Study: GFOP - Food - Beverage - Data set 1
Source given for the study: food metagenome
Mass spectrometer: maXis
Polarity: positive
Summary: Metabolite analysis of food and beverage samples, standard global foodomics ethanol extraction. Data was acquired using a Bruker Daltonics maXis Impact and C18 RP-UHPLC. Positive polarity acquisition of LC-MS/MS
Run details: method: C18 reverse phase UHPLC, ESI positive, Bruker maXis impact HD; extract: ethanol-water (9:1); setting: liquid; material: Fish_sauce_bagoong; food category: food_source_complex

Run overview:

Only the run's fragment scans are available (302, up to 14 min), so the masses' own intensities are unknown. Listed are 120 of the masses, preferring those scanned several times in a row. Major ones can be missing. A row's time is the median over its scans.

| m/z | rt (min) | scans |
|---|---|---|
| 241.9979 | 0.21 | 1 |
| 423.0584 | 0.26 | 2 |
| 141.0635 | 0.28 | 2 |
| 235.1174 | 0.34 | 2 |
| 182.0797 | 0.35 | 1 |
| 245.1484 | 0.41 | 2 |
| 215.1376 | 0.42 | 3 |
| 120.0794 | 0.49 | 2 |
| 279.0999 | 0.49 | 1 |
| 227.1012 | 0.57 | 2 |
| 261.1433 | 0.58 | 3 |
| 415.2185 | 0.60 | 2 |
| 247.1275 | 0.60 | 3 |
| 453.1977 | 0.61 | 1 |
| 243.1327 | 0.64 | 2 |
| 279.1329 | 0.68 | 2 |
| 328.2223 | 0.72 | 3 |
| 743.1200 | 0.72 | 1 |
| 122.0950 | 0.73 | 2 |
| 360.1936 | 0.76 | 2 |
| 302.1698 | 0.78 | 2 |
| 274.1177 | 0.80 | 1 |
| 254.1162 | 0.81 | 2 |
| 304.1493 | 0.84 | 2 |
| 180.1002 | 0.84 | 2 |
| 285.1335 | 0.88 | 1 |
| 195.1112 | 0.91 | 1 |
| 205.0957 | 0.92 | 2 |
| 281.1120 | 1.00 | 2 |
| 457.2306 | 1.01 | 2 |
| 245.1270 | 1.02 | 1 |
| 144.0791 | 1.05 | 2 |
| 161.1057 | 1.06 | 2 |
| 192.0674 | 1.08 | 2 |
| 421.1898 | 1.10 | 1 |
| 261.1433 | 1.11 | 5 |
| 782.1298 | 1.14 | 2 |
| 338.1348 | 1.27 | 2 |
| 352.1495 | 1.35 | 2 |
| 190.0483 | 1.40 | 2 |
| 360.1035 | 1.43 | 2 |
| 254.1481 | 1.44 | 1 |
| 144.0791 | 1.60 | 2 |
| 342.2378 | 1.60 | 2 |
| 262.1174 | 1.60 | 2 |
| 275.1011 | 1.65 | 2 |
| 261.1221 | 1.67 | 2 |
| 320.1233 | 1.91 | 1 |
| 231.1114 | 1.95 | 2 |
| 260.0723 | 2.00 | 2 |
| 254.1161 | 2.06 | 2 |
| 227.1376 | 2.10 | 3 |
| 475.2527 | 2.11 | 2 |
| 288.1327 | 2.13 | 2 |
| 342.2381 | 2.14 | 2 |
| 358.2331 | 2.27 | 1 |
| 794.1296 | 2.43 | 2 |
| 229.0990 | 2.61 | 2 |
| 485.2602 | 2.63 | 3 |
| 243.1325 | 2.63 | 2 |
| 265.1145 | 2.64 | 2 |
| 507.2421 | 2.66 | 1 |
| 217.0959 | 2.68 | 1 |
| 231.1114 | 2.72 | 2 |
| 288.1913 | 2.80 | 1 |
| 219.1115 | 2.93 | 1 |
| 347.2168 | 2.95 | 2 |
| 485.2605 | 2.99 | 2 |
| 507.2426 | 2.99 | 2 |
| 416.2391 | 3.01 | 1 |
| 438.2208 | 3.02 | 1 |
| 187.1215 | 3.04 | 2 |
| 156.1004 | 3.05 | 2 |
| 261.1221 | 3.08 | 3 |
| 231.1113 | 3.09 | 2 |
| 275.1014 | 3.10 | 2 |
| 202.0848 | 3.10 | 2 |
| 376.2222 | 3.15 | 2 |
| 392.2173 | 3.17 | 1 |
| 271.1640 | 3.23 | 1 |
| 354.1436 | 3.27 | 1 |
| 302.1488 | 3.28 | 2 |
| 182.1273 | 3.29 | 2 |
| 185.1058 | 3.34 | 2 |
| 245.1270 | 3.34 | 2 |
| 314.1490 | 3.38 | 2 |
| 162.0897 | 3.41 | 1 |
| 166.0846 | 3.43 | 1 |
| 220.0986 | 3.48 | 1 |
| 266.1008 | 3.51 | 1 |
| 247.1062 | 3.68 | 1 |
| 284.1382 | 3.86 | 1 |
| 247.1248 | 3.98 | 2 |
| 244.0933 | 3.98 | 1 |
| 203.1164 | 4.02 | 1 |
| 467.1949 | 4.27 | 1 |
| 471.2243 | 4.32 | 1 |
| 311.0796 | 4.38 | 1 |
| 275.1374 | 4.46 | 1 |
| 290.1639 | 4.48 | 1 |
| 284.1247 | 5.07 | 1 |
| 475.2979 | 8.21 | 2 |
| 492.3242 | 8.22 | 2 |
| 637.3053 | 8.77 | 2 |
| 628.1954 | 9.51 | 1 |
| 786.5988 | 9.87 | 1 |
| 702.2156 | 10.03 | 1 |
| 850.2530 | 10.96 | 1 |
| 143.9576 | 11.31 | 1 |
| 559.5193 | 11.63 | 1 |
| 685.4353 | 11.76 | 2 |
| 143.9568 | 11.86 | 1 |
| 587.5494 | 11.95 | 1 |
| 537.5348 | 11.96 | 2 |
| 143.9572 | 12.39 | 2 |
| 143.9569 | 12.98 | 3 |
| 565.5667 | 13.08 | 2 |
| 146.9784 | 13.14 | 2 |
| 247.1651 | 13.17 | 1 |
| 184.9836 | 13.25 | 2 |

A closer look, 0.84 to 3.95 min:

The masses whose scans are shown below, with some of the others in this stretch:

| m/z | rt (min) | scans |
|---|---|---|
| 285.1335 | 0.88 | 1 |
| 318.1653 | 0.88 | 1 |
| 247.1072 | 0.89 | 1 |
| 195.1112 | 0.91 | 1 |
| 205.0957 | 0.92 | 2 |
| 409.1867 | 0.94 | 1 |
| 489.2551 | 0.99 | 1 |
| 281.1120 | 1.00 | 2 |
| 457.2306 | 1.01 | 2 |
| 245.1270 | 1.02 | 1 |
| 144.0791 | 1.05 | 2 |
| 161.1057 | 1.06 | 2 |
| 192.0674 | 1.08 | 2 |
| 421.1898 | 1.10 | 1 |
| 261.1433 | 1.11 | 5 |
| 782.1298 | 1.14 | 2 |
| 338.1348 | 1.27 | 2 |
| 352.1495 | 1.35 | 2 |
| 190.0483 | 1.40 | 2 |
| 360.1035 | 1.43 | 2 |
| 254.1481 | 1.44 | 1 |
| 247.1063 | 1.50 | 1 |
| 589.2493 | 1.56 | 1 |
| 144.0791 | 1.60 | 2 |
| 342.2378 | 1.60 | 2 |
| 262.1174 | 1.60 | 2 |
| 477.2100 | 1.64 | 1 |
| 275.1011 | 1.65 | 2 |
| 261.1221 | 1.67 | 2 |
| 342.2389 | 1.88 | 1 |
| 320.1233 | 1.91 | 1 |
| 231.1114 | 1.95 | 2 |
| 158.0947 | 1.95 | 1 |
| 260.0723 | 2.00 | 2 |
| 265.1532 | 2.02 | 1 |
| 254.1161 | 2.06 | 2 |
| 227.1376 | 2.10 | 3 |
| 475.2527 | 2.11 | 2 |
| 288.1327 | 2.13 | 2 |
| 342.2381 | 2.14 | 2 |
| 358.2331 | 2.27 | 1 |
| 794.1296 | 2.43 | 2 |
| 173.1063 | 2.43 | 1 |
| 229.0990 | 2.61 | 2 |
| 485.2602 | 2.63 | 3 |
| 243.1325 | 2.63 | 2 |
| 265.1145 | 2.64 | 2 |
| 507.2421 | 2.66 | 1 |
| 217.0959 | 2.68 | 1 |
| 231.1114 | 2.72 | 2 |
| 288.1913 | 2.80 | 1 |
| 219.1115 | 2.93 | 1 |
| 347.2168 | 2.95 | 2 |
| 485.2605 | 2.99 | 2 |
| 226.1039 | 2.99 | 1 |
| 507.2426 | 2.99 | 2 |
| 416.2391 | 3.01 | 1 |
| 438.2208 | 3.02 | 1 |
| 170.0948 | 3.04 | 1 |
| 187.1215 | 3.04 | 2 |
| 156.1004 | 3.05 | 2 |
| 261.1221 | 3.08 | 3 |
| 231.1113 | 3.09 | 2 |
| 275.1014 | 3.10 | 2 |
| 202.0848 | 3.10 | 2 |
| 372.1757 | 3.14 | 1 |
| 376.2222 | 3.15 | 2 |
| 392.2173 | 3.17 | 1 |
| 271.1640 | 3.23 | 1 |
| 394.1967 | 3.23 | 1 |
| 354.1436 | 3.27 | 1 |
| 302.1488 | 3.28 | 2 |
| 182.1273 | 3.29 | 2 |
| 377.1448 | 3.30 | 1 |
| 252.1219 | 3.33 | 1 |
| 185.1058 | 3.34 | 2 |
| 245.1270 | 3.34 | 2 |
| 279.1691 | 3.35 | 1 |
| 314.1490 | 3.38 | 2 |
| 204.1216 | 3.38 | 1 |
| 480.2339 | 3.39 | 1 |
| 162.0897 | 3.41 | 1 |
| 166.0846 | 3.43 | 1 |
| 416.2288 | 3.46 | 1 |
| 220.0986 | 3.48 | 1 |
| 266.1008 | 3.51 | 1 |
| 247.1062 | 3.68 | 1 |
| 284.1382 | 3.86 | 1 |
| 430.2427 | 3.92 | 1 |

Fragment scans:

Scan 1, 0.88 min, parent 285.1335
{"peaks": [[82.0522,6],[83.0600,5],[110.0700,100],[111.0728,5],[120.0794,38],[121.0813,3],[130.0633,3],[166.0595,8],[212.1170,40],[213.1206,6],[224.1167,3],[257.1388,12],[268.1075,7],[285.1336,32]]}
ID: The ion is C15H17N4O2+. Class: Carboxylic acids and derivatives.
Ranked candidates:
CYCLO(-HIS-PHE), O=C1NC(Cc2cnc[nH]2)C(=O)NC1Cc1ccccc1 as [M+H]+ 0.49
Phe-his, NC(Cc1ccccc1)C(=O)NC(Cc1cnc[nH]1)C(=O)O as [M+H-H2O]+ 0.14
none of these 0.37
Assigned peaks:
83.0600: C4H7N2+
110.0700: C5H8N3+
120.0794: C8H10N+
166.0595: C7H8N3O2+
212.1170: C13H14N3+ loss of C2H3NO2
257.1388: C14H17N4O+ loss of CO
268.1075: C15H14N3O2+ loss of NH3
285.1336: precursor

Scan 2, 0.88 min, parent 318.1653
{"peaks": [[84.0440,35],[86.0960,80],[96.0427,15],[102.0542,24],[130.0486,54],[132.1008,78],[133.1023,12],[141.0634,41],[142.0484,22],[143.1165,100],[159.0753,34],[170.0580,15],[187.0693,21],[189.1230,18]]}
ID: C13H24N3O6+; most likely C13H23N3O6 as [M+H]+. No structure assigned.
Assigned peaks:
84.0440: C4H6NO+
86.0960: C5H12N+
96.0427: C5H6NO+
102.0542: C4H8NO2+
130.0486: C5H8NO3+
132.1008: C6H14NO2+
141.0634: C6H9N2O2+
142.0484: C6H8NO3+
143.1165: C7H15N2O+
159.0753: C6H11N2O3+
170.0580: C11H8NO+
187.0693: C7H11N2O4+
189.1230: C8H17N2O3+

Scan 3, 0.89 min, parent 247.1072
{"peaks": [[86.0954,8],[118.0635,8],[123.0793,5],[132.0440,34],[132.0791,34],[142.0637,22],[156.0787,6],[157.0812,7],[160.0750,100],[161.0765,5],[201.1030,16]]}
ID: C13H15N2O3+; most likely C13H14N2O3 as [M+H]+. No structure assigned. Class: Indoles and derivatives.
Assigned peaks:
118.0635: C8H8N+
123.0793: C8H11O+
132.0440: C8H6NO+
132.0791: C9H10N+
142.0637: C10H8N+
156.0787: C11H10N+ loss of C2H5NO3
160.0750: C10H10NO+ loss of C3H5NO2

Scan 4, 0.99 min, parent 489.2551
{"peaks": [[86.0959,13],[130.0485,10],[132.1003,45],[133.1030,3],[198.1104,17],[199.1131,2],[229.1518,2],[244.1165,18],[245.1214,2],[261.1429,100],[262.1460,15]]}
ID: The ion is C21H37N4O9+.
Assigned peaks:
86.0959: C5H12N+
130.0485: C5H8NO3+
132.1003: C6H14NO2+
198.1104: C10H16NO3+
244.1165: C11H18NO5+
261.1429: C11H21N2O5+

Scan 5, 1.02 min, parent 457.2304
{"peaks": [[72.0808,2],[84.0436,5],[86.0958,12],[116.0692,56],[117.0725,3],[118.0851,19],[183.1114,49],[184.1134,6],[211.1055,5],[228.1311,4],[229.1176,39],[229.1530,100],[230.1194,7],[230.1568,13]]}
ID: Tentative composition C20H33N4O8+.
Assigned peaks:
84.0436: C4H6NO+
86.0958: C5H12N+
116.0692: C5H10NO2+
118.0851: C5H12NO2+
183.1114: C9H15N2O2+
211.1055: C10H15N2O3+
229.1530: C11H21N2O3+

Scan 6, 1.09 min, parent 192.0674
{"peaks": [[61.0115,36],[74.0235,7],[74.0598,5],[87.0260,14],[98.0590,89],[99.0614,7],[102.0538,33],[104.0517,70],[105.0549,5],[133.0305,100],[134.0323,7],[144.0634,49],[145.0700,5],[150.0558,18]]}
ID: [M+H]+ of C7H13NO3S. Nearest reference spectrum N-acetyl-dl-methionine, CSCCC(NC(C)=O)C(=O)O; the fit is partial, so an isomer is as likely. Alternative with the same formula: CCCC(=O)NC(CS)C(=O)O. Class: Organic acids and derivatives / Carboxylic acids and derivatives.
Assigned peaks:
61.0115: C2H5S+
74.0235: C2H4NO2+
74.0598: C3H8NO+
87.0260: C4H7S+
98.0590: C5H8NO+ loss of C2H6O2S
102.0538: C4H8NO2+ loss of C3H6OS
104.0517: C4H10NS+ loss of C3H4O3
133.0305: C5H9O2S+ loss of C2H5NO
144.0634: C6H10NO3+ loss of CH4S
150.0558: C5H12NO2S+ loss of C2H2O

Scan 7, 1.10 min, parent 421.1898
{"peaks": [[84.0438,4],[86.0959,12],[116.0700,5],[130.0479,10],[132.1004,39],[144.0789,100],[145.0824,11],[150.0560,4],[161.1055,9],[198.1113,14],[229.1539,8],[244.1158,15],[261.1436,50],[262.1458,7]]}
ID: Tentative composition C19H30N2NaO7+. Another ion of the same compound would help confirm this.
Assigned peaks:
86.0959: C5H12N+
116.0700: C5H10NO2+
130.0479: C5H8NO3+
132.1004: C6H14NO2+
144.0789: C10H10N+
161.1055: C10H13N2+
198.1113: C10H16NO3+
244.1158: C11H18NO5+

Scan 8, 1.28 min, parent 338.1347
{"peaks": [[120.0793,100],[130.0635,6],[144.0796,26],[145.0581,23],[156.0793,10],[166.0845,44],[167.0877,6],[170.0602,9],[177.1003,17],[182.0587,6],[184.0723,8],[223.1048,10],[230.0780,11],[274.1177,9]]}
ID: Likely Asp-Gly-Phe, NC(CC(=O)O)C(=O)NCC(=O)NC(Cc1ccccc1)C(=O)O or a close isomer (C15H19N3O6, [M+H]+).
Assigned peaks:
120.0793: C8H10N+
130.0635: C9H8N+
144.0796: C10H10N+
145.0581: C5H9N2O3+
156.0793: C11H10N+
166.0845: C9H12NO2+
177.1003: C10H13N2O+
182.0587: C12H8NO+
223.1048: C11H15N2O3+
230.0780: C13H12NO3+
274.1177: C14H16N3O3+ loss of CH2O2 + H2O

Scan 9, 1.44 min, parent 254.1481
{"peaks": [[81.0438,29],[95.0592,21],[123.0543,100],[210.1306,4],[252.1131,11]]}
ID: Tentatively 2-(hexanoylamino)-3-(1H-imidazol-5-yl)propanoic acid, CCCCCC(=O)NC(Cc1cnc[nH]1)C(=O)O or a related isomer (C12H19N3O3, [M+H]+). This scan alone may not settle the call.
Ranked candidates for C12H19N3O3 [M+H]+:
2-(hexanoylamino)-3-(1H-imidazol-5-yl)propanoic acid, CCCCCC(=O)NC(Cc1cnc[nH]1)C(=O)O 0.24
His-C6:0, CCCCCC(=O)NC(Cc1ncc[nH]1)C(=O)O 0.03
none of these 0.73
Assigned peaks:
81.0438: C4H5N2+
95.0592: C5H7N2+
123.0543: C6H7N2O+

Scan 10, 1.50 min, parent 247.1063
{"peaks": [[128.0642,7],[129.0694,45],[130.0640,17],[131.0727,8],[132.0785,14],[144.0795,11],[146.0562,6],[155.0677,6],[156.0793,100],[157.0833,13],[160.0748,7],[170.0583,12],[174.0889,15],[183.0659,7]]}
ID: C13H15N2O3+; most likely C13H14N2O3 as [M+H]+. No structure assigned.
Ranked candidates for C13H14N2O3 [M+H]+:
O=C(O)C1Cc2c([nH]c3ccccc23)C(CO)N1 0.38
3-(2-acetyl-1H-indol-3-yl)-2-aminopropanoic acid, CC(=O)c1[nH]c2ccccc2c1CC(N)C(=O)O 0.04
3-(3-acetylindol-3-yl)-2-aminopropanoic acid, CC(=O)C1(CC(N)C(=O)O)C=Nc2ccccc21 0.03
none of these 0.55
Assigned peaks:
129.0694: C10H9+
130.0640: C9H8N+
132.0785: C9H10N+
144.0795: C10H10N+
155.0677: C8H11O3+ loss of C5H4N2
156.0793: C11H10N+ loss of C2H5NO3
160.0748: C10H10NO+ loss of C3H5NO2
170.0583: C11H8NO+ loss of C2H7NO2
174.0889: C11H12NO+ loss of C2H3NO2

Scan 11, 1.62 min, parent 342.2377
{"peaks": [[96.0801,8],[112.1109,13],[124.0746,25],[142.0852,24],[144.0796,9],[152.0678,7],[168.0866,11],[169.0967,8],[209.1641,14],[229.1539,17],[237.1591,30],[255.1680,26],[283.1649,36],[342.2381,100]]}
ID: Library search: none. Tentative formulas, best first: C17H32N3O4+, score 0.20. Neutral losses: C3H9N to 283.1649. By mass alone: 112.1109 C7H14N+, 96.0801 C6H10N+.

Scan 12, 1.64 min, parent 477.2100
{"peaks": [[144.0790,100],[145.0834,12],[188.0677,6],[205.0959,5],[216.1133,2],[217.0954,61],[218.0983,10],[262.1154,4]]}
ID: Tentative composition C26H29N4O5+.
Assigned peaks:
144.0790: C10H10N+
188.0677: C11H10NO2+
205.0959: C11H13N2O2+
217.0954: C12H13N2O2+

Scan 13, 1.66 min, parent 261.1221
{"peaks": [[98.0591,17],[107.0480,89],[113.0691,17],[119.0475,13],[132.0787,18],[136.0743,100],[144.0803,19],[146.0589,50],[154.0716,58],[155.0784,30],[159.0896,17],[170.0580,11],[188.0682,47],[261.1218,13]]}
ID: C14H16N2O3, [M+H]+: cyclo(tyrosyl-prolyl) or an isomer (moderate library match). O=C1NC(Cc2ccc(O)cc2)C(=O)N2CCCC12. (Carboxylic acids and derivatives).
Assigned peaks:
98.0591: C5H8NO+
107.0480: C7H7O+
113.0691: C5H9N2O+
119.0475: C8H7O+
136.0743: C8H10NO+
155.0784: C7H11N2O2+
261.1218: precursor

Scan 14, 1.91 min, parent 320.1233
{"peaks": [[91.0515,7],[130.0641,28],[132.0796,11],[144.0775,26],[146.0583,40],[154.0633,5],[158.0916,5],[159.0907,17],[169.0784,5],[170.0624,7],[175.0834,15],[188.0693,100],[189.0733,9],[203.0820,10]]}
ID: Tentatively aspartyltryptophan, NC(CC(=O)O)C(=O)NC(Cc1c[nH]c2ccccc12)C(=O)O or a related isomer (C15H17N3O5, [M+H]+). Class: Carboxylic acids and derivatives.
Assigned peaks:
130.0641: C9H8N+
132.0796: C9H10N+
146.0583: C9H8NO+
154.0633: C11H8N+
158.0916: C6H12N3O2+
159.0907: C10H11N2+
175.0834: C10H11N2O+
188.0693: C11H10NO2+

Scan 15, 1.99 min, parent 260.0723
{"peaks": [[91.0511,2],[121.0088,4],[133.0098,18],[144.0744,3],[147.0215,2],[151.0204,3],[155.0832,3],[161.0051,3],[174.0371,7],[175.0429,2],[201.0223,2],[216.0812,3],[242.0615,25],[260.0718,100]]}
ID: Tentatively O=C(O)c1nc(CC2CC2)sc1-c1ccccc1 (C14H13NO2S, [M+H]+).
Ranked candidates for C14H13NO2S [M+H]+:
O=C(O)c1nc(CC2CC2)sc1-c1ccccc1 0.57
O=C(O)c1sc(CC2CC2)nc1-c1ccccc1 0.08
CC1CC1c1nc(-c2ccccc2)c(C(=O)O)s1 0.07
none of these 0.28
Assigned peaks:
121.0088: C7H5S+
133.0098: C8H5S+
151.0204: C8H7OS+
155.0832: C12H11+
161.0051: C9H5OS+ loss of C5H9NO
174.0371: C10H8NS+ loss of C4H6O2
216.0812: C13H14NS+ loss of CO2
242.0615: C14H12NOS+ loss of H2O
260.0718: precursor

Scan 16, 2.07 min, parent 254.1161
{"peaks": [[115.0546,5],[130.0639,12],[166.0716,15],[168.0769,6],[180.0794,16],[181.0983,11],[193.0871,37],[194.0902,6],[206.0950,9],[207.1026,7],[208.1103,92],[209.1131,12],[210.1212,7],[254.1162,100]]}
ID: C16H16NO2+; most likely C16H15NO2 as [M+H]+. No structure assigned.
Assigned peaks:
115.0546: C9H7+
130.0639: C9H8N+
180.0794: C13H10N+ loss of C3H6O2
181.0983: C14H13+ loss of C2H3NO2
206.0950: C15H12N+ loss of CH4O2
208.1103: C15H14N+ loss of CH2O2
254.1162: precursor

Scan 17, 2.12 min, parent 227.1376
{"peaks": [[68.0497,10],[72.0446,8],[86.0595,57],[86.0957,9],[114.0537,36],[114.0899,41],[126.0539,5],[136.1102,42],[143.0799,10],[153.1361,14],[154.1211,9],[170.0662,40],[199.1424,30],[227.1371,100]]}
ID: Level 3: C11H18N2O3 | [M+H]+ | cyclo(L-Leu-L-4-Hyp) or isomer | CC(C)CC1NC(=O)C2CC(O)CN2C1=O. Compound class: Organic acids and derivatives / Carboxylic acids and derivatives.
Assigned peaks:
68.0497: C4H6N+
72.0446: C3H6NO+
86.0595: C4H8NO+
86.0957: C5H12N+
114.0537: C5H8NO2+
114.0899: C6H12NO+
136.1102: C9H14N+ loss of C2H5NO3
143.0799: C6H11N2O2+ loss of C5H8O
153.1361: C9H17N2+ loss of C2H2O3
154.1211: C9H16NO+ loss of C2H3NO2
199.1424: C10H19N2O2+ loss of CO
227.1371: precursor

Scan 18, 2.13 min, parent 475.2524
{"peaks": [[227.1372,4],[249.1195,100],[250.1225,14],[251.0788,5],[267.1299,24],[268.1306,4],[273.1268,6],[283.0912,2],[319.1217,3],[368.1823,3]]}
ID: Elutes with scan 17, and the two masses fit one molecule, C11H18N2O3, as [M+H]+ there and [2M+Na]+ here. So this ion is probably C22H36N4NaO6+.

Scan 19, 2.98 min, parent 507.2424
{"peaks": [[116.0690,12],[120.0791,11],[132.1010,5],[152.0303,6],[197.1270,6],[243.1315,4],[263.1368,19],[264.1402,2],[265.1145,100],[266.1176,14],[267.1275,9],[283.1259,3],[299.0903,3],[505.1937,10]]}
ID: The ion is C22H36N4NaO8+.
Assigned peaks:
116.0690: C5H10NO2+
120.0791: C8H10N+
132.1010: C6H14NO2+

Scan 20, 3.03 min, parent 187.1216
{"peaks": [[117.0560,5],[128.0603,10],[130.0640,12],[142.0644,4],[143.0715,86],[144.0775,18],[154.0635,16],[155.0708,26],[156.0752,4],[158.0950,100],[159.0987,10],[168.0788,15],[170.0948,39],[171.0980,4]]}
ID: Tentatively Tetrahydroharman, CC1NCCc2c1[nH]c1ccccc21 (C12H14N2, [M+H]+).
Ranked candidates for C12H14N2 [M+H]+:
Tetrahydroharman, CC1NCCc2c1[nH]c1ccccc21 0.63
1-methyl-2,3,4,5-tetrahydro-1H-pyrido[4,3-b]indole, CC1NCCc2[nH]c3ccccc3c21 0.06
none of these 0.31
Assigned peaks:
130.0640: C9H8N+ loss of C3H7N
158.0950: C11H12N+ loss of CH3N
170.0948: C12H12N+ loss of NH3

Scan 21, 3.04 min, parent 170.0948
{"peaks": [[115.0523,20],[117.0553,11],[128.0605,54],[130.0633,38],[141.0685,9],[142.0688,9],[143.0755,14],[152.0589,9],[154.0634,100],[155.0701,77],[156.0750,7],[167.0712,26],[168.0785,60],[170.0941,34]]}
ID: Appears at about the same time as scan 20, and together they fit one molecule, C12H14N2, as [M+H]+ there and [M+H-NH3]+ here. So this ion is probably C12H12N+.
Assigned peaks:
115.0523: C9H7+ loss of C3H5N
130.0633: C9H8N+ loss of C3H4
141.0685: C11H9+ loss of CH3N
154.0634: C11H8N+ loss of CH4
170.0941: precursor

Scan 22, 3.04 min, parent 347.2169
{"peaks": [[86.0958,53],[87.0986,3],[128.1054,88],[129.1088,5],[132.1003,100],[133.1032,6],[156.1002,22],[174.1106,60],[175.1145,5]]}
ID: The ion is C16H31N2O6+. Class: Carboxylic acids and derivatives.
Assigned peaks:
86.0958: C5H12N+
128.1054: C7H14NO+
132.1003: C6H14NO2+
156.1002: C8H14NO2+
174.1106: C8H16NO3+

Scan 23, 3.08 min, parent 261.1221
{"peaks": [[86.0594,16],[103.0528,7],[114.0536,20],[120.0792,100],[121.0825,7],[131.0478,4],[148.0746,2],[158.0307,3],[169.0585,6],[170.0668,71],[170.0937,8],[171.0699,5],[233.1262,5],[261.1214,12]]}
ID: Tentative: cyclo(Phe-4-Hyp) (C14H16N2O3, [M+H]+), O=C1NC(Cc2ccccc2)C(=O)N2CC(O)CC12, or a close isomer. (Carboxylic acids and derivatives).
Assigned peaks:
103.0528: C8H7+
114.0536: C5H8NO2+
120.0792: C8H10N+
131.0478: C9H7O+
233.1262: C13H17N2O2+ loss of CO
261.1214: precursor

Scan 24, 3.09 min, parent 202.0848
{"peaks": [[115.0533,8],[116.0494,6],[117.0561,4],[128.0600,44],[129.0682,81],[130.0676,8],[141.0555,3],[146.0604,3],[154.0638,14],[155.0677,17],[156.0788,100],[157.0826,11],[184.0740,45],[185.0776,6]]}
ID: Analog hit: Indoleacrylic acid | O=C(O)C=Cc1c[nH]c2ccccc12 | [M+H]+ | delta +14.0157 | +CH2. 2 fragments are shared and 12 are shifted. Formula C12H11NO2, [M+H]+. The link is tentative.
Assigned peaks:
115.0533: C9H7+ loss of C3H5NO2
116.0494: C8H6N+ loss of C4H6O2
129.0682: C10H9+ loss of C2H3NO2
154.0638: C11H8N+ loss of CH4O2
156.0788: C11H10N+ loss of CH2O2

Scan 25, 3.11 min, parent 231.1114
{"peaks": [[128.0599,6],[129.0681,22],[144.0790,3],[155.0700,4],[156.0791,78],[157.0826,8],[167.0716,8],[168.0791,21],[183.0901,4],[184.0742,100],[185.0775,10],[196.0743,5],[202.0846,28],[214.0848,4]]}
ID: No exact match. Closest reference: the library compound, COC(=O)C1(C)NCCc2c1[nH]c1ccccc21 ([M+H]+ 245.1285), shifted by -14.0157 (-CH2). 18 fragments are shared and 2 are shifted. Formula C13H14N2O2, [M+H]+. Most simply one CH2 fewer (demethylated form or lower homolog), position undetermined. The link is tentative.
Assigned peaks:
129.0681: C10H9+
144.0790: C10H10N+ loss of C3H5NO2
156.0791: C11H10N+ loss of C2H5NO2
168.0791: C12H10N+ loss of CH5NO2
196.0743: C13H10NO+ loss of H2O + NH3
202.0846: C12H12NO2+ loss of CH3N
214.0848: C13H12NO2+ loss of NH3

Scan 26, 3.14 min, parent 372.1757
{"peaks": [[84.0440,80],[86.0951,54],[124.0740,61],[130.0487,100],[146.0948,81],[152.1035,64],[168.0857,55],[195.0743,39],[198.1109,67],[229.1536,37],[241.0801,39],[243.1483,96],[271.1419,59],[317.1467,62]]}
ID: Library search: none. No confident formula. By mass alone: 86.0951 C5H12N+, 84.0440 C4H6NO+.

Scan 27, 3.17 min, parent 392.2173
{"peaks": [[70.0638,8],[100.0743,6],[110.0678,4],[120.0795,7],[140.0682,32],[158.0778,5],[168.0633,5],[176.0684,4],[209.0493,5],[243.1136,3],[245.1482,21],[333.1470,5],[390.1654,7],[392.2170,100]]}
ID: Tentatively Ile-Pro-Tyr, CCC(C)C(N)C(=O)N1CCCC1C(=O)NC(Cc1ccc(O)cc1)C(=O)O or a related isomer (C20H29N3O5, [M+H]+). This scan alone may not settle the call.
Ranked candidates for C20H29N3O5 [M+H]+:
Ile-Pro-Tyr, CCC(C)C(N)C(=O)N1CCCC1C(=O)NC(Cc1ccc(O)cc1)C(=O)O 0.09
Leu-Pro-Tyr, CC(C)CC(N)C(=O)N1CCCC1C(=O)NC(Cc1ccc(O)cc1)C(=O)O 0.03
none of these 0.88
Assigned peaks:
70.0638: C4H8N+
100.0743: C5H10NO+
120.0795: C8H10N+
140.0682: C7H10NO2+
168.0633: C8H10NO3+
176.0684: C10H10NO2+
243.1136: C19H15+
245.1482: C11H21N2O4+
392.2170: precursor

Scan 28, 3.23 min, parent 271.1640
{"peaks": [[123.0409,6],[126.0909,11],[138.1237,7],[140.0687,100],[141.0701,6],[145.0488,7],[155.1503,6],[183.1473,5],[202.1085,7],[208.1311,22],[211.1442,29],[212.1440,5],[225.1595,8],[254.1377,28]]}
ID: C13H23N2O4+; most likely C13H22N2O4 as [M+H]+. No structure assigned. Class: Carboxylic acids and derivatives.
Assigned peaks:
126.0909: C7H12NO+
140.0687: C7H10NO2+
145.0488: C6H9O4+
183.1473: C10H19N2O+ loss of C3H4O3
208.1311: C12H18NO2+ loss of CH5NO2
225.1595: C12H21N2O2+ loss of CH2O2
254.1377: C13H20NO4+ loss of NH3

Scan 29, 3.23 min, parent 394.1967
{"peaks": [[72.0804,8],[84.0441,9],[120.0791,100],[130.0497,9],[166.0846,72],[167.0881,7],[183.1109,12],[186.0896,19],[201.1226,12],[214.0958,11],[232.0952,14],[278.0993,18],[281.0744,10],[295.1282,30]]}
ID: C19H28N3O6+; most likely C19H27N3O6 as [M+H]+. No structure assigned. Class: Carboxylic acids and derivatives.
Ranked candidates for C19H27N3O6 [M+H]+:
CC(C)C(N)C(=O)NC(CCC(=O)NC(Cc1ccccc1)C(=O)O)C(=O)O (in silico) 0.19
none of these 0.81
Assigned peaks:
72.0804: C4H10N+
84.0441: C4H6NO+
120.0791: C8H10N+
130.0497: C5H8NO3+
166.0846: C9H12NO2+
183.1109: C9H15N2O2+
186.0896: C12H12NO+
201.1226: C9H17N2O3+
214.0958: C12H12N3O+
232.0952: C13H14NO3+
278.0993: C14H16NO5+
281.0744: C12H13N2O6+

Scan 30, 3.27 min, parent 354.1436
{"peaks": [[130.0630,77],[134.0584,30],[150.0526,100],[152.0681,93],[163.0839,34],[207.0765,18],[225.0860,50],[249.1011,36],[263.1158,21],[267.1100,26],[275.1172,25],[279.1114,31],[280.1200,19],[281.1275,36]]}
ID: Tentative composition C19H20N3O4+.
Ranked candidates for C19H19N3O4 [M+H]+:
Cc1ncc(CO)c(C2NC(C(=O)O)Cc3c2[nH]c2ccccc32)c1O 0.50
none of these 0.50
Assigned peaks:
130.0630: C9H8N+
134.0584: C8H8NO+
150.0526: C8H8NO2+
152.0681: C8H10NO2+
163.0839: C9H11N2O+
225.0860: C10H13N2O4+
249.1011: C16H13N2O+
263.1158: C17H15N2O+ loss of C2H5NO3
267.1100: C16H15N2O2+ loss of C3H5NO2
275.1172: C18H15N2O+ loss of CH5NO3
279.1114: C17H15N2O2+ loss of C2H5NO2
281.1275: C17H17N2O2+ loss of C2H3NO2

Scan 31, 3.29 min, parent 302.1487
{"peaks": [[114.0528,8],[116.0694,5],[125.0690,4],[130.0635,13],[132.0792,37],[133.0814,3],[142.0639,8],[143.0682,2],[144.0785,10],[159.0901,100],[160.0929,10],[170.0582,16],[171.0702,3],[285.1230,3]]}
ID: Level 3: C16H19N3O3 | [M+H]+ | trp-pro or isomer | NC(Cc1c[nH]c2ccccc12)C(=O)N1CCCC1C(=O)O. (Organic acids and derivatives / Carboxylic acids and derivatives).
Assigned peaks:
132.0792: C9H10N+
144.0785: C10H10N+
159.0901: C10H11N2+
170.0582: C11H8NO+
285.1230: C16H17N2O3+ loss of NH3

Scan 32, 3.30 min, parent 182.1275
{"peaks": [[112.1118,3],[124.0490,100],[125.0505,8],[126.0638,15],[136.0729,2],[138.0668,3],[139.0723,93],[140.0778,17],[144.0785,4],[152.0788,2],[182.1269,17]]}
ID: C9H16N3O+; most likely C9H15N3O as [M+H]+. No structure assigned.
Assigned peaks:
124.0490: C5H6N3O+ loss of C4H10
126.0638: C5H8N3O+ loss of C4H8
182.1269: precursor

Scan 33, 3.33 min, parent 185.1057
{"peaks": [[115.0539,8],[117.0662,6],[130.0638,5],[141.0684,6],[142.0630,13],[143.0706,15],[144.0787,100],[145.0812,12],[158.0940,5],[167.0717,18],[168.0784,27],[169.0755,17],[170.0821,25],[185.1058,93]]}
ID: Level 2: Harmalan | C12H12N2 | [M+H]+ | CC1=NCCc2c1[nH]c1ccccc21. Class: Alkaloids and derivatives / Harmala alkaloids.
Assigned peaks:
115.0539: C9H7+ loss of C3H6N2
130.0638: C9H8N+ indolylmethyl (quinolinium)
141.0684: C11H9+ loss of CH4N2
142.0630: C10H8N+ loss of C2H5N
144.0787: C10H10N+ loss of C2H3N
158.0940: C11H12N+ loss of HCN
168.0784: C12H10N+ loss of NH3
169.0755: C11H9N2+ loss of CH4
185.1058: precursor

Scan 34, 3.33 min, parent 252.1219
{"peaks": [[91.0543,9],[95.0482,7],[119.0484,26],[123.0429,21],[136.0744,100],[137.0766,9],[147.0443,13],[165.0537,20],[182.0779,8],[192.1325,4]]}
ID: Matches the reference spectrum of Tyr-C4:0. Formula C13H17NO4, ion [M+H]+, structure CCCC(=O)NC(Cc1ccc(O)cc1)C(=O)O.
Assigned peaks:
91.0543: C7H7+ benzyl/tropylium
119.0484: C8H7O+
123.0429: C7H7O2+
136.0744: C8H10NO+ tyrosine immonium
165.0537: C9H9O3+ (*C(Cc1ccc(O)cc1)C(=O)O)
182.0779: C9H12NO3+ (*NC(Cc1ccc(O)cc1)C(=O)O)

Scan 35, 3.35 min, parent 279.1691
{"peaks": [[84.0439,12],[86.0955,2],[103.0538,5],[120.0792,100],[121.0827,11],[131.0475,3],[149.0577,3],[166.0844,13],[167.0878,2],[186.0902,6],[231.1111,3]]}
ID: Tentatively H-Phe-Leu-OH, CC(C)CC(NC(=O)C(N)Cc1ccccc1)C(=O)O or a related isomer (C15H22N2O3, [M+H]+). Class: Carboxylic acids and derivatives.
Assigned peaks:
84.0439: C4H6NO+
103.0538: C8H7+
120.0792: C8H10N+
166.0844: C9H12NO2+
186.0902: C12H12NO+

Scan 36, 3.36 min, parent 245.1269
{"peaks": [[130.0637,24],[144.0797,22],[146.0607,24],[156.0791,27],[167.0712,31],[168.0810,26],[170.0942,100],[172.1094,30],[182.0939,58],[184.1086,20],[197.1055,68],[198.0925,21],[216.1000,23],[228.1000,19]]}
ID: The ion is C14H17N2O2+.
Assigned peaks:
130.0637: C9H8N+
144.0797: C10H10N+
156.0791: C11H10N+ loss of C3H7NO2
170.0942: C12H12N+ loss of C2H5NO2
172.1094: C12H14N+ loss of C2H3NO2
182.0939: C13H12N+ loss of CH5NO2
184.1086: C13H14N+ loss of CH3NO2
197.1055: C13H13N2+ loss of CH4O2
216.1000: C13H14NO2+ loss of CH3N
228.1000: C14H14NO2+ loss of NH3

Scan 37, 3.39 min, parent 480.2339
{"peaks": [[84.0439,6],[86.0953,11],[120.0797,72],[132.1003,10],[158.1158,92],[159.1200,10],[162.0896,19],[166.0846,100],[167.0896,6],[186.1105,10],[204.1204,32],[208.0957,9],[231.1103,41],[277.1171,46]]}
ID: C23H34N3O8+; most likely C23H33N3O8 as [M+H]+. No structure assigned.
Assigned peaks:
84.0439: C4H6NO+
86.0953: C5H12N+
120.0797: C8H10N+
132.1003: C6H14NO2+
158.1158: C8H16NO2+
162.0896: C10H12NO+
166.0846: C9H12NO2+
186.1105: C9H16NO3+
204.1204: C9H18NO4+
208.0957: C11H14NO3+
231.1103: C13H15N2O2+
277.1171: C14H17N2O4+

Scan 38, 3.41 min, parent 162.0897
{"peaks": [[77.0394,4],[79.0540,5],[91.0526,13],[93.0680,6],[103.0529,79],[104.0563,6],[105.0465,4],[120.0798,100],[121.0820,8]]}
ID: The ion is C10H12NO+.
Assigned peaks:
77.0394: C6H5+ loss of C4H7NO
79.0540: C6H7+ loss of C4H5NO
91.0526: C7H7+ loss of C3H5NO
93.0680: C7H9+ loss of C3H3NO
103.0529: C8H7+ loss of C2H5NO
120.0798: C8H10N+ loss of C2H2O

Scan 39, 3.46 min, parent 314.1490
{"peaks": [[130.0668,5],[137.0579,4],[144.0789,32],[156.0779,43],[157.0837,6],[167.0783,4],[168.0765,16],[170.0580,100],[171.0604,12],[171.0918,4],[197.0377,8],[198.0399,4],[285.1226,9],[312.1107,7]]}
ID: The ion is C17H20N3O3+.
Assigned peaks:
137.0579: C8H9O2+
144.0789: C10H10N+
156.0779: C11H10N+
170.0580: C11H8NO+
285.1226: C16H17N2O3+ loss of CH3N

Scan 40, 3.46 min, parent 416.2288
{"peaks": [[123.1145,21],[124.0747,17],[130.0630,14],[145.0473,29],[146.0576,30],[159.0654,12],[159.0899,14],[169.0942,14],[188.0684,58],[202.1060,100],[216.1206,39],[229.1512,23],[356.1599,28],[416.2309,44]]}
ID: C20H34NO8+; most likely C20H33NO8 as [M+H]+. No structure assigned. This scan alone may not settle the call.
Assigned peaks:
123.1145: C9H15+
124.0747: C7H10NO+
130.0630: C9H8N+
145.0473: C6H9O4+
146.0576: C9H8NO+
188.0684: C11H10NO2+
202.1060: C9H16NO4+
216.1206: C10H18NO4+

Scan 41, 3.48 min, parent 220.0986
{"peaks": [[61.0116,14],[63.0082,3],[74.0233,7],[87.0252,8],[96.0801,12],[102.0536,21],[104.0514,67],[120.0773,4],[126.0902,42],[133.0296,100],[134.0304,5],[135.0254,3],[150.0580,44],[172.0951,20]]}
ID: Putatively Met-C4:0 (C9H17NO3S, [M+H]+): CCCC(=O)NC(CCSC)C(=O)O.
Assigned peaks:
87.0252: C4H7S+
96.0801: C6H10N+
102.0536: C4H8NO2+
104.0514: C4H10NS+
126.0902: C7H12NO+ loss of C2H6O2S
133.0296: C5H9O2S+ (*C(CCSC)C(=O)O)
135.0254: C8H7S+
150.0580: C5H12NO2S+ (*NC(CCSC)C(=O)O)
172.0951: C8H14NO3+ loss of CH4S

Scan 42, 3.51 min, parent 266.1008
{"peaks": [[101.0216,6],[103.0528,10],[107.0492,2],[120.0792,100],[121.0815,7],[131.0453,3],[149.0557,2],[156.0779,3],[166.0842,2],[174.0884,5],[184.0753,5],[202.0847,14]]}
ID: Tentatively N-succinyl-phenylalanine, O=C(O)CCC(=O)NC(Cc1ccccc1)C(=O)O (C13H15NO5, [M+H]+). Class: Carboxylic acids and derivatives.
Ranked candidates for C13H15NO5 [M+H]+:
N-succinyl-phenylalanine, O=C(O)CCC(=O)NC(Cc1ccccc1)C(=O)O 0.62
none of these 0.38
Assigned peaks:
101.0216: C4H5O3+
103.0528: C8H7+
120.0792: C8H10N+
174.0884: C11H12NO+ loss of C2H4O4
184.0753: C12H10NO+
202.0847: C12H12NO2+ loss of CH2O2 + H2O

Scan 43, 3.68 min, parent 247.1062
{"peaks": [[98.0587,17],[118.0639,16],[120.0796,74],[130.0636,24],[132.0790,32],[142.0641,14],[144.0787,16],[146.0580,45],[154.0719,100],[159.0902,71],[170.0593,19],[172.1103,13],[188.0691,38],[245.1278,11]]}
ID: [M+H]+ of C13H14N2O3: N-Acetyltryptophan, CC(=O)NC(Cc1c[nH]c2ccccc12)C(=O)O. Class: Carboxylic acids and derivatives.
Ranked candidates for C13H14N2O3 [M+H]+:
N-Acetyltryptophan, CC(=O)NC(Cc1c[nH]c2ccccc12)C(=O)O 0.95
none of these 0.05
Assigned peaks:
98.0587: C5H8NO+
118.0639: C8H8N+ (*c1c[nH]c2ccccc12)
120.0796: C8H10N+
130.0636: C9H8N+ indolylmethyl (quinolinium)
132.0790: C9H10N+ (*Cc1c[nH]c2ccccc12)
142.0641: C10H8N+
144.0787: C10H10N+
146.0580: C9H8NO+
159.0902: C10H11N2+ tryptophan immonium
170.0593: C11H8NO+ loss of C2H7NO2
172.1103: C12H14N+ loss of CHNO3
188.0691: C11H10NO2+ (*C(Cc1c[nH]c2ccccc12)C(=O)O)

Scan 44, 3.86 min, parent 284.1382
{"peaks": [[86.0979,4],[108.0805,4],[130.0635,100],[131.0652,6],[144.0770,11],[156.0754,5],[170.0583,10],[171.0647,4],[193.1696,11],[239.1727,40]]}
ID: Tentative composition C16H18N3O2+.
Assigned peaks:
108.0805: C7H10N+
130.0635: C9H8N+
156.0754: C6H10N3O2+
170.0583: C11H8NO+

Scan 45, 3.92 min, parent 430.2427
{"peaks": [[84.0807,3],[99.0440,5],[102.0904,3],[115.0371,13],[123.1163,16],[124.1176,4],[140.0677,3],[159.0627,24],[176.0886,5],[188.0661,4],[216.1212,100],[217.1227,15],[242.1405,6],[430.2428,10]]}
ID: [M+H]+ of C21H35NO8, probably COC(=O)CCC(=O)OCCN1C(C)(C)CC(OC(=O)CCC(=O)OC)CC1(C)C. Class: Carboxylic acids and derivatives.
Ranked candidates for C21H35NO8 [M+H]+:
COC(=O)CCC(=O)OCCN1C(C)(C)CC(OC(=O)CCC(=O)OC)CC1(C)C 0.78
none of these 0.22
Assigned peaks:
99.0440: C5H7O2+
115.0371: C5H7O3+ (*C(=O)CCC(=O)OC)
123.1163: C9H15+
159.0627: C7H11O4+ (*CCOC(=O)CCC(=O)OC)
176.0886: C7H14NO4+
216.1212: C10H18NO4+
430.2428: precursor

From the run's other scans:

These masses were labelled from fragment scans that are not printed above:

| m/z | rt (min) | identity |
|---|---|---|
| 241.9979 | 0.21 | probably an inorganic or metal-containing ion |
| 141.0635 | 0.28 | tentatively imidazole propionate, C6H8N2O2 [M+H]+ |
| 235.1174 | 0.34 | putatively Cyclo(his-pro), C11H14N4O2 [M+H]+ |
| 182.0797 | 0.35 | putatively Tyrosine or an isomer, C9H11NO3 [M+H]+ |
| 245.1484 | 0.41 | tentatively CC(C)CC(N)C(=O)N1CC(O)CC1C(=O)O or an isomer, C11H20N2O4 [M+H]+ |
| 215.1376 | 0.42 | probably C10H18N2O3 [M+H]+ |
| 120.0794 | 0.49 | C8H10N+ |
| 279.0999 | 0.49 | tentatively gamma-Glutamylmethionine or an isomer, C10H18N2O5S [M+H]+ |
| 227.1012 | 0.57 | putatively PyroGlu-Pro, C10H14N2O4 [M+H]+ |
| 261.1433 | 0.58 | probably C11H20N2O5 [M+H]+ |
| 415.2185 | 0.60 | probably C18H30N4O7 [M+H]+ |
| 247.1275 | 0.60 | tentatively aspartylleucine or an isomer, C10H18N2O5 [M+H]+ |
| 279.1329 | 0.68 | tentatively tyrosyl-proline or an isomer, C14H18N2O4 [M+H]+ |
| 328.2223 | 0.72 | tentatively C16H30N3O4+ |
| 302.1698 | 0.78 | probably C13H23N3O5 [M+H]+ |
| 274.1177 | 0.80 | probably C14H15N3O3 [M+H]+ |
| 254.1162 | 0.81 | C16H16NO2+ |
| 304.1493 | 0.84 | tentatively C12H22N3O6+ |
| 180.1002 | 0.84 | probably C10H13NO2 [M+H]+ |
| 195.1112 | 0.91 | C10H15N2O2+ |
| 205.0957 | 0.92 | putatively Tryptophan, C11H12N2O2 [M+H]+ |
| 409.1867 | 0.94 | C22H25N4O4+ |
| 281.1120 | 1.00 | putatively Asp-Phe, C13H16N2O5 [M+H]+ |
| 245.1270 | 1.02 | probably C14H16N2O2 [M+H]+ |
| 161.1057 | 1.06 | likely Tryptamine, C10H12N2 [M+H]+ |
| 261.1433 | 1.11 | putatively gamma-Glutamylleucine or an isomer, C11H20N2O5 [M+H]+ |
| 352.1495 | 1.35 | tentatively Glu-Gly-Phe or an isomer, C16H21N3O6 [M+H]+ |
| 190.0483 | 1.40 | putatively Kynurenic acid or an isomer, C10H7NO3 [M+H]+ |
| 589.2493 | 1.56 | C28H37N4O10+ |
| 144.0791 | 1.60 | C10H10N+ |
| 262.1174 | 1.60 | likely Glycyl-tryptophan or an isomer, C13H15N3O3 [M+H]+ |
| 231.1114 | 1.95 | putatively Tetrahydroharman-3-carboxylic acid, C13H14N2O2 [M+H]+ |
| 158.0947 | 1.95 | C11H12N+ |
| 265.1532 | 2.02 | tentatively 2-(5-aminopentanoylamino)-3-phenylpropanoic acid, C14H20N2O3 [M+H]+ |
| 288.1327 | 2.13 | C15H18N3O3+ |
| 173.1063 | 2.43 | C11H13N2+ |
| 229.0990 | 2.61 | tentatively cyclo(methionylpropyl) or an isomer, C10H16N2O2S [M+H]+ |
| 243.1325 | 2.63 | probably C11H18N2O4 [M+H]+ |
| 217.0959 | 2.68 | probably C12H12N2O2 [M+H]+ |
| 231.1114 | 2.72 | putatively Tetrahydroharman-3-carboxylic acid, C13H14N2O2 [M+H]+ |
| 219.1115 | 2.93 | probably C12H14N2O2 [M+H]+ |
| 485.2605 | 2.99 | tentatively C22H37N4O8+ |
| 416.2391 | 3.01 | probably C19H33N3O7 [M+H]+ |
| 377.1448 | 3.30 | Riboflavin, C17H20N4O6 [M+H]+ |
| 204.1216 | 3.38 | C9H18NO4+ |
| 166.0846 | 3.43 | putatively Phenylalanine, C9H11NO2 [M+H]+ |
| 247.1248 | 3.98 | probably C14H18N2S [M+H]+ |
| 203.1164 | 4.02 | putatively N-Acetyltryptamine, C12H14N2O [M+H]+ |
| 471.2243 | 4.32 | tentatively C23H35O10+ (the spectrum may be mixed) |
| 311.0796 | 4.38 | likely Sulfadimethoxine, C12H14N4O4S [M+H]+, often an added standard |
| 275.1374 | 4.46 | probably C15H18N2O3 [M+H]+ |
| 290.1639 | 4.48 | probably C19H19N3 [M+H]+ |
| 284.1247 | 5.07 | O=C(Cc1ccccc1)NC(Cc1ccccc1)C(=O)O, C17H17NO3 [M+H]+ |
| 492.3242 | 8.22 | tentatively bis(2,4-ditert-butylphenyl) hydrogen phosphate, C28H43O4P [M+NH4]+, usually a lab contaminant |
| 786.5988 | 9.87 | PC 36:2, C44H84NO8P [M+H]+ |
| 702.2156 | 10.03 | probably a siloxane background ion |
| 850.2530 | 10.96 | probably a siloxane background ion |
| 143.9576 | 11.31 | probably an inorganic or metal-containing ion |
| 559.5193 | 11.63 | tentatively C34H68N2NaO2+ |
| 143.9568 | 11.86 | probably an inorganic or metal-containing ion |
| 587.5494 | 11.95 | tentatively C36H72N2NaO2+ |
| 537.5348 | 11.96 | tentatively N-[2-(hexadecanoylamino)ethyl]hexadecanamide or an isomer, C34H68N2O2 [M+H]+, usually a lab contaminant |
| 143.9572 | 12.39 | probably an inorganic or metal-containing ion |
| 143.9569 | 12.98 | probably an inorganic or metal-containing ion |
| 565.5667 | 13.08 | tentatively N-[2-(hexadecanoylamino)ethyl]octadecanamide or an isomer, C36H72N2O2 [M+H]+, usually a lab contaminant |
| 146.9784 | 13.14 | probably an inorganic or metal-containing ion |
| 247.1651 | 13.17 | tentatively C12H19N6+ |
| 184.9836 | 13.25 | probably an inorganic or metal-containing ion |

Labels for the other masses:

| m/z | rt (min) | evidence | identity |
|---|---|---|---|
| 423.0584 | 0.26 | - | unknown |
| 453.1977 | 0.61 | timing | probably [2M+H]+ of the molecule that gives 227.1012 (putatively PyroGlu-Pro) |
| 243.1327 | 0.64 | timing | probably [M+H-H2O]+ of the molecule that gives 261.1433 (C11H20N2O5) |
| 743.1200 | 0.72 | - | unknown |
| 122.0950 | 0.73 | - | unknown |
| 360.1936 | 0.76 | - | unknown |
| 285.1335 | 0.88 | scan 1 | C15H17N4O2+ |
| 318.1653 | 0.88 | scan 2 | probably C13H23N3O6 [M+H]+ |
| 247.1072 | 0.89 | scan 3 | probably C13H14N2O3 [M+H]+ |
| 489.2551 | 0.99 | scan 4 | C21H37N4O9+ |
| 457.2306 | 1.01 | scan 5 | tentatively C20H33N4O8+ |
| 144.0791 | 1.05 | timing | probably [M+H-NH3]+ of the molecule that gives 161.1057 (likely Tryptamine) |
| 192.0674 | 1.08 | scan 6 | tentatively N-acetyl-dl-methionine or an isomer, C7H13NO3S [M+H]+ |
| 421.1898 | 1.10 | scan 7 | tentatively C19H30N2NaO7+ |
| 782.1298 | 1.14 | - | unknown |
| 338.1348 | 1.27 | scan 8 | likely Asp-Gly-Phe or an isomer, C15H19N3O6 [M+H]+ |
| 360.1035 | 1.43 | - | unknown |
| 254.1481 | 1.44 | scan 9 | tentatively 2-(hexanoylamino)-3-(1H-imidazol-5-yl)propanoic acid or an isomer, C12H19N3O3 [M+H]+ |
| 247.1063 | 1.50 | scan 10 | probably C13H14N2O3 [M+H]+ |
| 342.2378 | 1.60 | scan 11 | unknown |
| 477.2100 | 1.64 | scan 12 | tentatively C26H29N4O5+ |
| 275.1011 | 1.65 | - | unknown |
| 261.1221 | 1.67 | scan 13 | tentatively cyclo(tyrosyl-prolyl) or an isomer, C14H16N2O3 [M+H]+ |
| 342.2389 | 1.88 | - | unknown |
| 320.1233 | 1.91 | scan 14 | tentatively aspartyltryptophan or an isomer, C15H17N3O5 [M+H]+ |
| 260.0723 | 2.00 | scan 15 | tentatively O=C(O)c1nc(CC2CC2)sc1-c1ccccc1, C14H13NO2S [M+H]+ |
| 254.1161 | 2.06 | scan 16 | probably C16H15NO2 [M+H]+ |
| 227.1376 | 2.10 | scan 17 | tentatively cyclo(L-Leu-L-4-Hyp) or an isomer, C11H18N2O3 [M+H]+ |
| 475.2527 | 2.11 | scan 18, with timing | probably [2M+Na]+ of the molecule that gives 227.1376 (tentatively cyclo(L-Leu-L-4-Hyp) or an isomer) |
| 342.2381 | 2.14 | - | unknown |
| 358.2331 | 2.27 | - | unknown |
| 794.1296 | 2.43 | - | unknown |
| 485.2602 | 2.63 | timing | probably [2M+H]+ of the molecule that gives 243.1325 (C11H18N2O4) |
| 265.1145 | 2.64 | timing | probably [M+Na]+ of the molecule that gives 243.1325 (C11H18N2O4) |
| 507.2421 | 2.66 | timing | probably [2M+Na]+ of the molecule that gives 243.1325 (C11H18N2O4) |
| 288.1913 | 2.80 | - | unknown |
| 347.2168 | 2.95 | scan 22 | C16H31N2O6+ |
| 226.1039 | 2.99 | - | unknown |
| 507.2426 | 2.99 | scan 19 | C22H36N4NaO8+ |
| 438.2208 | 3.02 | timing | probably [M+Na]+ of the molecule that gives 416.2391 (C19H33N3O7) |
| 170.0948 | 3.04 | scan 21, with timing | probably [M+H-NH3]+ of the molecule that gives 187.1215 (tentatively Tetrahydroharman) |
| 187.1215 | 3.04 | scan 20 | tentatively Tetrahydroharman, C12H14N2 [M+H]+ |
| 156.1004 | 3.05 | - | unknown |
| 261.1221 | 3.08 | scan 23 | tentatively cyclo(Phe-4-Hyp) or an isomer, C14H16N2O3 [M+H]+ |
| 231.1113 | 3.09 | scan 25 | probably C13H14N2O2 [M+H]+ |
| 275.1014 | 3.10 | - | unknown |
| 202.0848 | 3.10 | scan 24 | probably C12H11NO2 [M+H]+ |
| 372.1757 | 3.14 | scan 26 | unknown |
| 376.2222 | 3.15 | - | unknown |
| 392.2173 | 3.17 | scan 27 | tentatively Ile-Pro-Tyr or an isomer, C20H29N3O5 [M+H]+ |
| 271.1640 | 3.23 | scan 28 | probably C13H22N2O4 [M+H]+ |
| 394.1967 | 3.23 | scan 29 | probably C19H27N3O6 [M+H]+ |
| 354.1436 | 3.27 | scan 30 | tentatively C19H20N3O4+ |
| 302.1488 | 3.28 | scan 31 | tentatively trp-pro or an isomer, C16H19N3O3 [M+H]+ |
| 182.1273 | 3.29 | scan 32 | probably C9H15N3O [M+H]+ |
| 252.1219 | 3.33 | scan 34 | putatively Tyr-C4:0, C13H17NO4 [M+H]+ |
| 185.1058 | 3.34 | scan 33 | putatively Harmalan, C12H12N2 [M+H]+ |
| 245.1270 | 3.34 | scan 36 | C14H17N2O2+ |
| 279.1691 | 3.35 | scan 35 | tentatively H-Phe-Leu-OH or an isomer, C15H22N2O3 [M+H]+ |
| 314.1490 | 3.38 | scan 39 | C17H20N3O3+ |
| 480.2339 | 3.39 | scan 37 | probably C23H33N3O8 [M+H]+ |
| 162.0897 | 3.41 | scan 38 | C10H12NO+ |
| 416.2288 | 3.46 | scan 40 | probably C20H33NO8 [M+H]+ |
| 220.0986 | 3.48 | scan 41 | putatively Met-C4:0, C9H17NO3S [M+H]+ |
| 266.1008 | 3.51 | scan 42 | tentatively N-succinyl-phenylalanine, C13H15NO5 [M+H]+ |
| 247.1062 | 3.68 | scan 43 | N-Acetyltryptophan, C13H14N2O3 [M+H]+ |
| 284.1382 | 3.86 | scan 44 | tentatively C16H18N3O2+ |
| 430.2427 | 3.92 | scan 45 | likely COC(=O)CCC(=O)OCCN1C(C)(C)CC(OC(=O)CCC(=O)OC)CC1(C)C, C21H35NO8 [M+H]+, usually a lab contaminant |
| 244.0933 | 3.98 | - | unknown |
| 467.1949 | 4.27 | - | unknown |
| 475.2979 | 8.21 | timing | probably [M+H]+ of the molecule that gives 492.3242 (C28H43O4P), usually a lab contaminant |
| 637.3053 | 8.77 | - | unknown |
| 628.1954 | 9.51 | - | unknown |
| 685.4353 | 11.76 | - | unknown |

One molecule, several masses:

- At 0.57 min, 2 masses probably come from one molecule, putatively PyroGlu-Pro (C10H14N2O4): 227.1012 [M+H]+ and 453.1977 [2M+H]+.
- At 0.58 min, 2 masses probably come from one molecule, C11H20N2O5: 261.1433 [M+H]+ and 243.1327 [M+H-H2O]+.
- At 1.06 min, 2 masses probably come from one molecule, likely Tryptamine (C10H12N2): 161.1057 [M+H]+ and 144.0791 [M+H-NH3]+.
- At 2.10 min, 2 masses probably come from one molecule, tentatively cyclo(L-Leu-L-4-Hyp) or an isomer (C11H18N2O3): 227.1376 [M+H]+ and 475.2527 [2M+Na]+.
- At 2.63 min, 4 masses probably come from one molecule, C11H18N2O4: 243.1325 [M+H]+, 265.1145 [M+Na]+, 485.2602 [2M+H]+ and 507.2421 [2M+Na]+.
- At 3.01 min, 2 masses probably come from one molecule, C19H33N3O7: 416.2391 [M+H]+ and 438.2208 [M+Na]+.
- At 3.04 min, 2 masses probably come from one molecule, tentatively Tetrahydroharman (C12H14N2): 187.1215 [M+H]+ and 170.0948 [M+H-NH3]+.
- At 8.22 min, 2 masses probably come from one molecule, tentatively bis(2,4-ditert-butylphenyl) hydrogen phosphate (C28H43O4P), usually a lab contaminant: 492.3242 [M+NH4]+ and 475.2979 [M+H]+.